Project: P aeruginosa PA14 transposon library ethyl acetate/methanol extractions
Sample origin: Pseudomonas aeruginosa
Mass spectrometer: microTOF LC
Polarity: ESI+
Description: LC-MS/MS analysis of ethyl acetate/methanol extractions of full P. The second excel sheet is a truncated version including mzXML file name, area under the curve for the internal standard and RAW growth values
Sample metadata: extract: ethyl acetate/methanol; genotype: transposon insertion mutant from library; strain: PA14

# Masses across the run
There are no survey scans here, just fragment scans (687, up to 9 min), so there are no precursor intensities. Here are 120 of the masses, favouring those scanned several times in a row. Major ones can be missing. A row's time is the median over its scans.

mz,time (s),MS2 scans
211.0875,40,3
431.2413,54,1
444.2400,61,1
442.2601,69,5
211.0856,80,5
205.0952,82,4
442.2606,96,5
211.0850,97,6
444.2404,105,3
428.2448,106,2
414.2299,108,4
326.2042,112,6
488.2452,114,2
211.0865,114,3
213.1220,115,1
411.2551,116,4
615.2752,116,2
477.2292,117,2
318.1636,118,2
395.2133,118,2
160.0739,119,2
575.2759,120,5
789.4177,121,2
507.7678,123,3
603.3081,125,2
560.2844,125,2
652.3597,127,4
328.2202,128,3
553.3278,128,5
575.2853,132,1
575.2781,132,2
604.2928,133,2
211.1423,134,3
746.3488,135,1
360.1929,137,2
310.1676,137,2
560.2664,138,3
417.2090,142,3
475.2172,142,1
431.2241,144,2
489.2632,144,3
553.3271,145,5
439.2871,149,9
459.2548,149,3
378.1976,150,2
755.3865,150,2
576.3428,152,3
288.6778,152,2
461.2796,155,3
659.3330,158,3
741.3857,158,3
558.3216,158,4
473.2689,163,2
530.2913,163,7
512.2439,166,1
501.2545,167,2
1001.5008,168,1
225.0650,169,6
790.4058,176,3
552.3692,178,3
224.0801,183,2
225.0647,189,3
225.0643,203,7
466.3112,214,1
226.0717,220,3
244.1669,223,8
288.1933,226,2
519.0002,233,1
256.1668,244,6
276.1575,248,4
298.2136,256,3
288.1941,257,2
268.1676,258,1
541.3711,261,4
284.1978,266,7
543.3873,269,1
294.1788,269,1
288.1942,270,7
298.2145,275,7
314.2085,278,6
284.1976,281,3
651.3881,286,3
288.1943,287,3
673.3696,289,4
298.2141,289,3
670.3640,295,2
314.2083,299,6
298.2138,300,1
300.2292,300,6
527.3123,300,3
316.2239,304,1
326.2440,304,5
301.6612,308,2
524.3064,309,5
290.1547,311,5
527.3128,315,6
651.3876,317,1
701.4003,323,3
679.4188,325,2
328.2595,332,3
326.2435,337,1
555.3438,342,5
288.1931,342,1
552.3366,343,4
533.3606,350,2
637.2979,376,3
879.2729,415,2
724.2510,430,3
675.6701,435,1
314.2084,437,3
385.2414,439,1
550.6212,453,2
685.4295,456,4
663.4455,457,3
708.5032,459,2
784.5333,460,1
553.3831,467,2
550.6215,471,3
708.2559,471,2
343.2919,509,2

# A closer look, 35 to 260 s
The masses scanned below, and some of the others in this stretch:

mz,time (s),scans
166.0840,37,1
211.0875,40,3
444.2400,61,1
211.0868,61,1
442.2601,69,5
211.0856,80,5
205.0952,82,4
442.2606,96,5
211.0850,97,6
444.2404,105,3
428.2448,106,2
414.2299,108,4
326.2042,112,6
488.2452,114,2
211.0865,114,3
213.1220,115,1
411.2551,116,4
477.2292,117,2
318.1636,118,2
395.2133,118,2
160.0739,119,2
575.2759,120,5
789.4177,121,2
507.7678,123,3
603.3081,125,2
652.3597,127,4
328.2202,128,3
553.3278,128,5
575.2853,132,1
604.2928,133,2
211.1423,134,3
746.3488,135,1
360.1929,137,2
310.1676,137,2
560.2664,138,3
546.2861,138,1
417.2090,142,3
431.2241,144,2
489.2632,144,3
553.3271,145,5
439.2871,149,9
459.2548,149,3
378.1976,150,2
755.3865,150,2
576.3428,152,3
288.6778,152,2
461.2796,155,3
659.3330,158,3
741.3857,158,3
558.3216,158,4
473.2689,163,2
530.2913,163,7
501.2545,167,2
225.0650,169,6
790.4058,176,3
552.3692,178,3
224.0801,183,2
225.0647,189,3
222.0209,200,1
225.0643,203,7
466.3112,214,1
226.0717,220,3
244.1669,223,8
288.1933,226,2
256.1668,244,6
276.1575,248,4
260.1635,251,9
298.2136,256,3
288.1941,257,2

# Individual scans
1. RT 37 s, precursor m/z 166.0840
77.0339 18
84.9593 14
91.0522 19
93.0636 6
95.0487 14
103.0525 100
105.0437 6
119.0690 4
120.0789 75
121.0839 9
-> C9H12NO2+; most likely C9H11NO2 as [M+H]+. No structure assigned.
Possible structures for C9H11NO2 [M+H]+ (probability):
- Phenylalanine, NC(Cc1ccccc1)C(=O)O (29%)
- none of these (71%)
Annotated peaks:
- m/z 120.0789 C8H10N+ (loss of CH2O2)
- m/z 103.0525 C8H7+ (loss of CH5NO2)
- m/z 95.0487 C6H7O+ (loss of C3H5NO)

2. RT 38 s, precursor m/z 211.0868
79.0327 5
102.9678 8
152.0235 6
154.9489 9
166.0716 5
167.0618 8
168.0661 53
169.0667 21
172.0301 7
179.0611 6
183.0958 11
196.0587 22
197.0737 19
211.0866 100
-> Likely Pyocyanin, C[n+]1c2ccccc2nc2c([O-])cccc21 (C13H10N2O, [M+H]+).

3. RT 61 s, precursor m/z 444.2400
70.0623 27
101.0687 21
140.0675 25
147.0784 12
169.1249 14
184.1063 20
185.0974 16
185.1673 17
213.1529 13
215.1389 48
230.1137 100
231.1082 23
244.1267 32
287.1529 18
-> Best ion formula, uncertain: C25H34NO6+. The call may need more than this one scan.

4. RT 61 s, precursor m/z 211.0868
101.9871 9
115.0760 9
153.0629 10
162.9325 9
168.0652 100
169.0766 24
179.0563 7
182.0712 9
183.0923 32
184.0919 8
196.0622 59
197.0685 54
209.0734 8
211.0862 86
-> Best ion formula, uncertain: C13H11N2O+. A better scan would help confirm this.

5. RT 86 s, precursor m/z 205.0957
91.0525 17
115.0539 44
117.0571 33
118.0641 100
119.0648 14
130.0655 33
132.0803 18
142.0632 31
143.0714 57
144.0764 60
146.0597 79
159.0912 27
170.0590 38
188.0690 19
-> Likely Tryptophan, NC(Cc1c[nH]c2ccccc12)C(=O)O (C11H12N2O2, [M+H]+). Likely class: Indoles and derivatives.
Possible structures for C11H12N2O2 [M+H]+ (probability):
- Tryptophan, NC(Cc1c[nH]c2ccccc12)C(=O)O (71%)
- none of these (29%)
Annotated peaks:
- m/z 188.0690 C11H10NO2+ (loss of NH3)
- m/z 170.0590 C11H8NO+ (loss of H2O + NH3)
- m/z 159.0912 C10H11N2+ tryptophan immonium
- m/z 146.0597 C9H8NO+ (loss of C2H5NO)
- m/z 142.0632 C10H8N+ (loss of CH5NO2)
- m/z 132.0803 C9H10N+ (piece *Cc1c[nH]c2ccccc12)
- m/z 130.0655 C9H8N+ indolylmethyl (quinolinium)
- m/z 118.0641 C8H8N+ (piece *c1c[nH]c2ccccc12)
- m/z 115.0539 C9H7+ (loss of C2H6N2O2)
- m/z 91.0525 C7H7+

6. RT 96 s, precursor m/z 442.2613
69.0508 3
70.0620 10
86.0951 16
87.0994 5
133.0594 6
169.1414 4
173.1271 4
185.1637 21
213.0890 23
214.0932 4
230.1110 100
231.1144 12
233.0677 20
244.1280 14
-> C20H36N5O6+; most likely C20H35N5O6 as [M+H]+. No structure assigned.
Possible structures for C20H35N5O6 [M+H]+ (probability):
- CCC(C)C(N)C(=O)NC(C(=O)N1CCCC1C(=O)NC(CC(N)=O)C(=O)O)C(C)C (in silico) (10%)
- CC(C)CC(N)C(=O)NC(C(=O)N1CCCC1C(=O)NC(CC(N)=O)C(=O)O)C(C)C (in silico) (5%)
- none of these (85%)
Annotated peaks:
- m/z 233.0677 C10H9N4O3+
- m/z 185.1637 C10H21N2O+
- m/z 86.0951 C5H12N+

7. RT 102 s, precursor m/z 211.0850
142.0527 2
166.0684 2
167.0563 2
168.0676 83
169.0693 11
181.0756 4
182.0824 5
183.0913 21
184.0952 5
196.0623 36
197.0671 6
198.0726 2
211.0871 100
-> Likely Pyocyanin, C[n+]1c2ccccc2nc2c([O-])cccc21 (C13H10N2O, [M+H]+). Likely class: Diazanaphthalenes.
Possible structures for C13H10N2O [M+H]+ (probability):
- Pyocyanin, C[n+]1c2ccccc2nc2c([O-])cccc21 (89%)
- none of these (11%)
Annotated peaks:
- m/z 211.0871 C13H11N2O+ (precursor)
- m/z 183.0913 C12H11N2+ (loss of CO)
- m/z 181.0756 C12H9N2+ (loss of CH2O)

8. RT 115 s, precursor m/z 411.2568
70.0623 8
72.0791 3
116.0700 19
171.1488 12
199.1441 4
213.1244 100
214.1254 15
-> Likely CC(C)C(N)C(=O)NC(C(=O)N1CCCC1C(=O)N1CCCC1C(=O)O)C(C)C or a close isomer (C20H34N4O5, [M+H]+). Likely class: Polypeptides.
Annotated peaks:
- m/z 213.1244 C10H17N2O3+
- m/z 199.1441 C10H19N2O2+
- m/z 171.1488 C9H19N2O+
- m/z 116.0700 C5H10NO2+

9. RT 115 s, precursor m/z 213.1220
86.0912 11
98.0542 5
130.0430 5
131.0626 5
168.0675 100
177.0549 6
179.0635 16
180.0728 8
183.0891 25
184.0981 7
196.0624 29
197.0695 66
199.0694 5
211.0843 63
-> Best ion formula, uncertain: C10H17N2O3+. Possibly formed in the source. Much of the strong signal is not assigned to this ion.

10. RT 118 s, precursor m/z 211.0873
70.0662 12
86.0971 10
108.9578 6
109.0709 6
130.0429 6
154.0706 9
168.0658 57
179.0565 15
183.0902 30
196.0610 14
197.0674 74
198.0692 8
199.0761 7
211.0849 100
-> Best ion formula, uncertain: C13H11N2O+. A better scan would help confirm this.

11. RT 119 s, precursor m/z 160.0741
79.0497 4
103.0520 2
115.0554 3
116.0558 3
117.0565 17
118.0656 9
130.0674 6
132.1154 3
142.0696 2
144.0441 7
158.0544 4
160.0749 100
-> Best ion formula, uncertain: C8H11NNaO+. A better scan would help confirm this.

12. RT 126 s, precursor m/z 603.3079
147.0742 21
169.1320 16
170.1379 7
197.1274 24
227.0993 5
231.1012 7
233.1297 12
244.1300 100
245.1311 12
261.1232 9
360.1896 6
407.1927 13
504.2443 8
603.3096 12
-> Likely CC(C)C(N)C(=O)N1CCCC1C(=O)NC(Cc1ccc(O)cc1)C(=O)N1CCCC1C(=O)NC(CCC(N)=O)C(=O)O or a close isomer (C29H42N6O8, [M+H]+). Likely class: Polypeptides.
Annotated peaks:
- m/z 603.3096 C29H43N6O8+ (precursor)
- m/z 504.2443 C24H34N5O7+ (loss of C5H9NO)
- m/z 261.1232 C14H17N2O3+
- m/z 244.1300 C10H18N3O4+
- m/z 227.0993 C5H15N4O6+
- m/z 197.1274 C10H17N2O2+

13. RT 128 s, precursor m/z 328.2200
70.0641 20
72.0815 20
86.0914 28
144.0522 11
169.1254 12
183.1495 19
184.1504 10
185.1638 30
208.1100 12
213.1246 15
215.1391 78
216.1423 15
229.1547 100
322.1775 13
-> Best ion formula, uncertain: C16H30N3O4+.
Possible structures for C16H29N3O4 [M+H]+ (probability):
- Diprotin B, CC(C)CC(NC(=O)C1CCCN1C(=O)C(N)C(C)C)C(=O)O (22%)
- CCC(C)C(NC(=O)C1CCCN1C(=O)C(N)C(C)C)C(=O)O (4%)
- Leu-Val-Pro, CC(C)CC(N)C(=O)NC(C(=O)N1CCCC1C(=O)O)C(C)C (4%)
- none of these (70%)
Annotated peaks:
- m/z 229.1547 C11H21N2O3+ (loss of C5H9NO)
- m/z 215.1391 C10H19N2O3+
- m/z 213.1246 C10H17N2O3+
- m/z 185.1638 C10H21N2O+
- m/z 183.1495 C10H19N2O+
- m/z 72.0815 C4H10N+
- m/z 70.0641 C4H8N+

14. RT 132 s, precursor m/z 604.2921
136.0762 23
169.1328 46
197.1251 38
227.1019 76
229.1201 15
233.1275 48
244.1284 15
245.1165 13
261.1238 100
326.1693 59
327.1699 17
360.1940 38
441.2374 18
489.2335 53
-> Likely beta-casochemotide-1, CC(C)C(NC(=O)C1CCCN1C(=O)C(N)Cc1ccc(O)cc1)C(=O)NC(CCC(=O)O)C(=O)N1CCCC1C(=O)O or a close isomer (C29H41N5O9, [M+H]+). Likely class: Polypeptides.
Annotated peaks:
- m/z 489.2335 C24H33N4O7+
- m/z 261.1238 C14H17N2O3+
- m/z 245.1165 C15H17O3+
- m/z 244.1284 C10H18N3O4+
- m/z 233.1275 C13H17N2O2+
- m/z 227.1019 C10H15N2O4+
- m/z 197.1251 C5H17N4O4+
- m/z 169.1328 C9H17N2O+
- m/z 136.0762 C8H10NO+

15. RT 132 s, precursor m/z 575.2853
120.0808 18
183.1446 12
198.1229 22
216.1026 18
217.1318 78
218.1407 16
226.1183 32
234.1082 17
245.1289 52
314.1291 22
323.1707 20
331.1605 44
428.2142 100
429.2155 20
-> Likely NC(=O)CCC(NC(=O)C1CCCN1C(=O)C1CCCN1C(=O)C(N)Cc1ccccc1)C(=O)NC(CO)C(=O)O or a close isomer (C27H38N6O8, [M+H]+). Likely class: Polypeptides.
Annotated peaks:
- m/z 245.1289 C14H17N2O2+
- m/z 234.1082 C8H16N3O5+
- m/z 226.1183 C10H16N3O3+
- m/z 216.1026 C13H14NO2+
- m/z 198.1229 C9H16N3O2+
- m/z 120.0808 C8H10N+

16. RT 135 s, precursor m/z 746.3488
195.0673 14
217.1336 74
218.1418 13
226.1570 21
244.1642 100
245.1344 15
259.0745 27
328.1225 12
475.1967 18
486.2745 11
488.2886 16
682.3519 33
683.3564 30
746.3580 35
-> Best ion formula, uncertain: C35H52N7O9S+. A better scan would help confirm this.
Possible structures for C35H51N7O9S [M+H]+ (probability):
- CS(=O)CCC(NC(=O)C1CCC(=O)N1)C(=O)N1CCCC1C(=O)NC(Cc1ccccc1)C(=O)N1CCCC1C(=O)NC(CCCCN)C(=O)O (in silico) (12%)
- none of these (88%)
Annotated peaks:
- m/z 746.3580 C35H52N7O9S+ (precursor)
- m/z 244.1642 C11H22N3O3+
- m/z 217.1336 C13H17N2O+

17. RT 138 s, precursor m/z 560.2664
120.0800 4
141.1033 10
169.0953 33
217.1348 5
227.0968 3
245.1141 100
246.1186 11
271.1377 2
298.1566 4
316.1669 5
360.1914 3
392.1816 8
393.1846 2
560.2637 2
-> Likely CC(N)C(=O)N1CCCC1C(=O)NC(Cc1ccccc1)C(=O)N1CCCC1C(=O)NC(CCC(=O)O)C(=O)O or a close isomer (C27H37N5O8, [M+H]+). Likely class: Polypeptides.
Annotated peaks:
- m/z 245.1141 C10H17N2O5+
- m/z 217.1348 C13H17N2O+
- m/z 141.1033 C7H13N2O+
- m/z 120.0800 C8H10N+

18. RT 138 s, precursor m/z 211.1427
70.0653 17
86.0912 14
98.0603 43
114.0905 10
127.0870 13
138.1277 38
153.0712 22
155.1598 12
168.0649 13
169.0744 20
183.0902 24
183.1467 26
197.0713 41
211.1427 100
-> [M+H]+ of C11H18N2O2; a weak lead is Cyclo(proline-leucine), CC(C)CC1NC(=O)C2CCCN2C1=O or something close to it.

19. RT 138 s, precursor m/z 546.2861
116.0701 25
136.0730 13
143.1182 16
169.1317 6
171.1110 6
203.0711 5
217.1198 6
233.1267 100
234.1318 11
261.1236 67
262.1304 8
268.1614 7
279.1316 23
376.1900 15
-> [M+H]+ of C27H39N5O7; a weak lead is CC(N)C(=O)NC(C(=O)N1CCCC1C(=O)NC(Cc1ccc(O)cc1)C(=O)N1CCCC1C(=O)O)C(C)C or something close to it. Likely class: Polypeptides.
Annotated peaks:
- m/z 268.1614 C8H22N5O5+
- m/z 261.1236 C14H17N2O3+
- m/z 203.0711 C12H11O3+
- m/z 143.1182 C7H15N2O+
- m/z 116.0701 C5H10NO2+

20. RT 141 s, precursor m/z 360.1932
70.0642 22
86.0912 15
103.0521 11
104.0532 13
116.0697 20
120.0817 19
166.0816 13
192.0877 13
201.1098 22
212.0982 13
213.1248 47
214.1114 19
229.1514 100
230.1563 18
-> Best ion formula, uncertain: C16H30N3O4S+. A better scan would help confirm this.
Possible structures for C16H29N3O4S [M+H]+ (probability):
- Met-Pro-Ile, CCC(C)C(NC(=O)C1CCCN1C(=O)C(N)CCSC)C(=O)O (24%)
- Met-Pro-Leu, CSCCC(N)C(=O)N1CCCC1C(=O)NC(CC(C)C)C(=O)O (4%)
- CSCCC(N)C(=O)N1CCC(C(=O)NC(C(=O)O)C(C)C)CC1 (3%)
- none of these (69%)
Annotated peaks:
- m/z 166.0816 C4H12N3O4+
- m/z 120.0817 C8H10N+
- m/z 116.0697 C5H10NO2+
- m/z 104.0532 C4H10NS+
- m/z 103.0521 C3H7N2O2+
- m/z 70.0642 C4H8N+

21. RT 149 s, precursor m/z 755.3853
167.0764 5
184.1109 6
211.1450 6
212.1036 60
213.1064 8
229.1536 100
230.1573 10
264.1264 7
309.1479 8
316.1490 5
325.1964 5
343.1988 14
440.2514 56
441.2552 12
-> C33H55N8O12+; most likely C33H54N8O12 as [M+H]+. No structure assigned.
Annotated peaks:
- m/z 264.1264 C15H14N5+
- m/z 212.1036 C9H14N3O3+
- m/z 211.1450 C11H19N2O2+
- m/z 184.1109 C13H14N+

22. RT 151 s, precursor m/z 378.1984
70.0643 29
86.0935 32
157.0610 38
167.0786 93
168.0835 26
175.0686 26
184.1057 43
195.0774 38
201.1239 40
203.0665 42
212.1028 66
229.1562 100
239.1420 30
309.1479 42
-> Reads as magnesium adduct ion (MgC18H30N2O5+).

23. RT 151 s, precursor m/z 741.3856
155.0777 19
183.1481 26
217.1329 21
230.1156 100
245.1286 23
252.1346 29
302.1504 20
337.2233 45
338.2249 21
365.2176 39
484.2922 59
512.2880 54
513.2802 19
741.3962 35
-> [M+H]+ of C36H52N8O9; a weak lead is CCC(C)C(NC(=O)C1CCCN1C(=O)CNC(=O)C1CCCN1C(=O)C(N)Cc1ccccc1)C(=O)N1CCCC1C(=O)NC(CC(N)=O)C(=O)O or something close to it. Likely class: Polypeptides.
Annotated peaks:
- m/z 741.3962 C36H53N8O9+ (precursor)
- m/z 252.1346 C12H18N3O3+
- m/z 217.1329 C13H17N2O+
- m/z 183.1481 C10H19N2O+

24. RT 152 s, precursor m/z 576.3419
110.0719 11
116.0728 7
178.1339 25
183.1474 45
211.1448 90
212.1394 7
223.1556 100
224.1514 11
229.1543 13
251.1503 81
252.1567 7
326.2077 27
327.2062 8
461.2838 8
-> Best ion formula, uncertain: C29H46N5O7+. This ion alone may not settle the call.
Annotated peaks:
- m/z 229.1543 C11H21N2O3+
- m/z 212.1394 C10H18N3O2+
- m/z 211.1448 C11H19N2O2+
- m/z 178.1339 C10H16N3+
- m/z 110.0719 C5H8N3+

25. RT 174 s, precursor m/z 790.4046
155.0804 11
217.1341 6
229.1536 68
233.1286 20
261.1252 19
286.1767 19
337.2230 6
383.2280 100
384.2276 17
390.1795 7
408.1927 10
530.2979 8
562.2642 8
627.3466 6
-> [M+H]+ of C41H55N7O9; a weak lead is CCC(C)C(NC(=O)C1CCCN1C(=O)CNC(=O)C1CCCN1C(=O)C(Cc1ccccc1)NC(=O)C1CCCN1C(=O)C(N)Cc1ccc(O)cc1)C(=O)O or something close to it.
Annotated peaks:
- m/z 233.1286 C13H17N2O2+
- m/z 229.1536 C11H21N2O3+
- m/z 217.1341 C13H17N2O+
- m/z 155.0804 C7H11N2O2+

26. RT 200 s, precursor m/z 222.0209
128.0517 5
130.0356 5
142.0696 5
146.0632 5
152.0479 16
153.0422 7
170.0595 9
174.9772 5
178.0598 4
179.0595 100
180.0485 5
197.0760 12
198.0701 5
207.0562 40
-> Reads as metal adduct ion. A better scan would help confirm this.

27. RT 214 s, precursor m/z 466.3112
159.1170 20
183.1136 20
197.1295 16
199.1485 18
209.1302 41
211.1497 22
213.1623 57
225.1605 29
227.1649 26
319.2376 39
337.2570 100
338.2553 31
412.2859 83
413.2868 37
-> [M+H]+ of C26H43NO6; a weak lead is glycocholic acid, CC(CCC(=O)NCC(=O)O)C1CCC2C3C(O)CC4CC(O)CCC4(C)C3CC(O)C12C or something close to it.
Annotated peaks:
- m/z 412.2859 C26H38NO3+ (loss of 3 H2O)
- m/z 338.2553 C16H36NO6+
- m/z 337.2570 C17H37O6+
- m/z 227.1649 C13H23O3+
- m/z 213.1623 C16H21+
- m/z 211.1497 C16H19+
- m/z 209.1302 C16H17+
- m/z 199.1485 C15H19+
- m/z 159.1170 C12H15+

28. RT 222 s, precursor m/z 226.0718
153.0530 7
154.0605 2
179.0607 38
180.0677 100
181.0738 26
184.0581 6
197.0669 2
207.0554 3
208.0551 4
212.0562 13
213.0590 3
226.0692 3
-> Likely phenazine-1-carboxylic acid, O=C(O)c1cccc2nc3ccccc3nc12 (C13H8N2O2, [M+H]+). The selected precursor is its M+1 isotope peak.

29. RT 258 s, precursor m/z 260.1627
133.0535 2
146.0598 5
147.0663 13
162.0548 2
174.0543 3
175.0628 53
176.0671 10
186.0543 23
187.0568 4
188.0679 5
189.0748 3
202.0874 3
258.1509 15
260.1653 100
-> C16H22NO2+; most likely C16H21NO2 as [M+H]+. No structure assigned.
Possible structures for C16H21NO2 [M+H]+ (probability):
- 2-heptyl-3-hydroxy-4(1H)-Quinolone, CCCCCCCc1nc2ccccc2c(O)c1O (38%)
- none of these (62%)
Annotated peaks:
- m/z 260.1653 C16H22NO2+ (precursor)
- m/z 202.0874 C12H12NO2+ (loss of C4H10)
- m/z 174.0543 C10H8NO2+ (loss of C6H14)
- m/z 146.0598 C9H8NO+

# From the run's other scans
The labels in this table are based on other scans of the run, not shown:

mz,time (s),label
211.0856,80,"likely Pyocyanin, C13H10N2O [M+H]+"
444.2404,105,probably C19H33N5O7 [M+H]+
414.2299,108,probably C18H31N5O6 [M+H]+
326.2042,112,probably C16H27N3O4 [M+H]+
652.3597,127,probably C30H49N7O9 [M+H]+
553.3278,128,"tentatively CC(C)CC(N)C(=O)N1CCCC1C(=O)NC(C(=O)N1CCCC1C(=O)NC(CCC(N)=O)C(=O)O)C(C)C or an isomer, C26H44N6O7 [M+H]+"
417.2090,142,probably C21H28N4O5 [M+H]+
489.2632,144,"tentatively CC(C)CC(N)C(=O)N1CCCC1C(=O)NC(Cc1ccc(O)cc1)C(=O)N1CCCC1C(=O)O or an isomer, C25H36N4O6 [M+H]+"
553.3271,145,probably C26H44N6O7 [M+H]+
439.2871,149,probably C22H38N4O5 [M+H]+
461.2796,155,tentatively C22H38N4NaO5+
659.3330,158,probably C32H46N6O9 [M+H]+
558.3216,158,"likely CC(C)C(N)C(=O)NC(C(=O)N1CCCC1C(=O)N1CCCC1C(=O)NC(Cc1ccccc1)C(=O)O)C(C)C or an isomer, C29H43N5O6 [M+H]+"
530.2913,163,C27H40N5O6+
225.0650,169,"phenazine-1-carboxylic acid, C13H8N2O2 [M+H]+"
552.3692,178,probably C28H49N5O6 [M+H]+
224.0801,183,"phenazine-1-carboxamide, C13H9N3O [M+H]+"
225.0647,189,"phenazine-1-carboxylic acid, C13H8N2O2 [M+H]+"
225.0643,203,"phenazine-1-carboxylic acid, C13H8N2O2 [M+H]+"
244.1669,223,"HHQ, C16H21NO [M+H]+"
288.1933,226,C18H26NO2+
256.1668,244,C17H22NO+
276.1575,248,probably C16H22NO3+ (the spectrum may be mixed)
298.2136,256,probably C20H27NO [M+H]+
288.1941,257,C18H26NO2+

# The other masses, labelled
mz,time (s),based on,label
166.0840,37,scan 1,probably C9H11NO2 [M+H]+
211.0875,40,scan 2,"likely Pyocyanin, C13H10N2O [M+H]+"
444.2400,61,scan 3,tentatively C25H34NO6+
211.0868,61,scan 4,tentatively C13H11N2O+
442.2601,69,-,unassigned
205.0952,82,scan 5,"likely Tryptophan, C11H12N2O2 [M+H]+"
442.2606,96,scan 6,probably C20H35N5O6 [M+H]+
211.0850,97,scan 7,"likely Pyocyanin, C13H10N2O [M+H]+"
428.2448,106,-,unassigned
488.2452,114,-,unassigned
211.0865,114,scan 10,tentatively C13H11N2O+
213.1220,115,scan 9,tentatively C10H17N2O3+ (the spectrum may be mixed)
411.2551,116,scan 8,"likely CC(C)C(N)C(=O)NC(C(=O)N1CCCC1C(=O)N1CCCC1C(=O)O)C(C)C or an isomer, C20H34N4O5 [M+H]+"
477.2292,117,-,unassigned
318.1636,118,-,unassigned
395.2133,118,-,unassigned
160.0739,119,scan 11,tentatively C8H11NNaO+
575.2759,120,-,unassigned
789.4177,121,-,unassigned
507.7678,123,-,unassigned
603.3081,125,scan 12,"likely CC(C)C(N)C(=O)N1CCCC1C(=O)NC(Cc1ccc(O)cc1)C(=O)N1CCCC1C(=O)NC(CCC(N)=O)C(=O)O or an isomer, C29H42N6O8 [M+H]+"
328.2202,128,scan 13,tentatively C16H30N3O4+
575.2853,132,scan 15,"likely NC(=O)CCC(NC(=O)C1CCCN1C(=O)C1CCCN1C(=O)C(N)Cc1ccccc1)C(=O)NC(CO)C(=O)O or an isomer, C27H38N6O8 [M+H]+"
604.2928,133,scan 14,"likely beta-casochemotide-1 or an isomer, C29H41N5O9 [M+H]+"
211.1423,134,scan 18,"tentatively Cyclo(proline-leucine) or an isomer, C11H18N2O2 [M+H]+"
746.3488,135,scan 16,tentatively C35H52N7O9S+
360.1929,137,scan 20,tentatively C16H30N3O4S+
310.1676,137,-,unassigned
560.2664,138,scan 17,"likely CC(N)C(=O)N1CCCC1C(=O)NC(Cc1ccccc1)C(=O)N1CCCC1C(=O)NC(CCC(=O)O)C(=O)O or an isomer, C27H37N5O8 [M+H]+"
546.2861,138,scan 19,"tentatively CC(N)C(=O)NC(C(=O)N1CCCC1C(=O)NC(Cc1ccc(O)cc1)C(=O)N1CCCC1C(=O)O)C(C)C or an isomer, C27H39N5O7 [M+H]+"
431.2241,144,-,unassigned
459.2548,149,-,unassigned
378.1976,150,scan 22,probably a magnesium adduct ion
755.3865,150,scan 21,probably C33H54N8O12 [M+H]+
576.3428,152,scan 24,tentatively C29H46N5O7+
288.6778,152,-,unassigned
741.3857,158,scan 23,"tentatively CCC(C)C(NC(=O)C1CCCN1C(=O)CNC(=O)C1CCCN1C(=O)C(N)Cc1ccccc1)C(=O)N1CCCC1C(=O)NC(CC(N)=O)C(=O)O or an isomer, C36H52N8O9 [M+H]+"
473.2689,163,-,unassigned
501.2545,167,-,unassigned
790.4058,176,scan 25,"tentatively CCC(C)C(NC(=O)C1CCCN1C(=O)CNC(=O)C1CCCN1C(=O)C(Cc1ccccc1)NC(=O)C1CCCN1C(=O)C(N)Cc1ccc(O)cc1)C(=O)O or an isomer, C41H55N7O9 [M+H]+"
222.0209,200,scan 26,probably a metal adduct ion
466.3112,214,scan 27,"tentatively glycocholic acid or an isomer, C26H43NO6 [M+H]+"
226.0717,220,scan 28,perhaps an isotope peak of C13H9N2O2+
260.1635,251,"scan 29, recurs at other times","probably C16H21NO2 [M+H]+ (perhaps background, or a peak's tail)"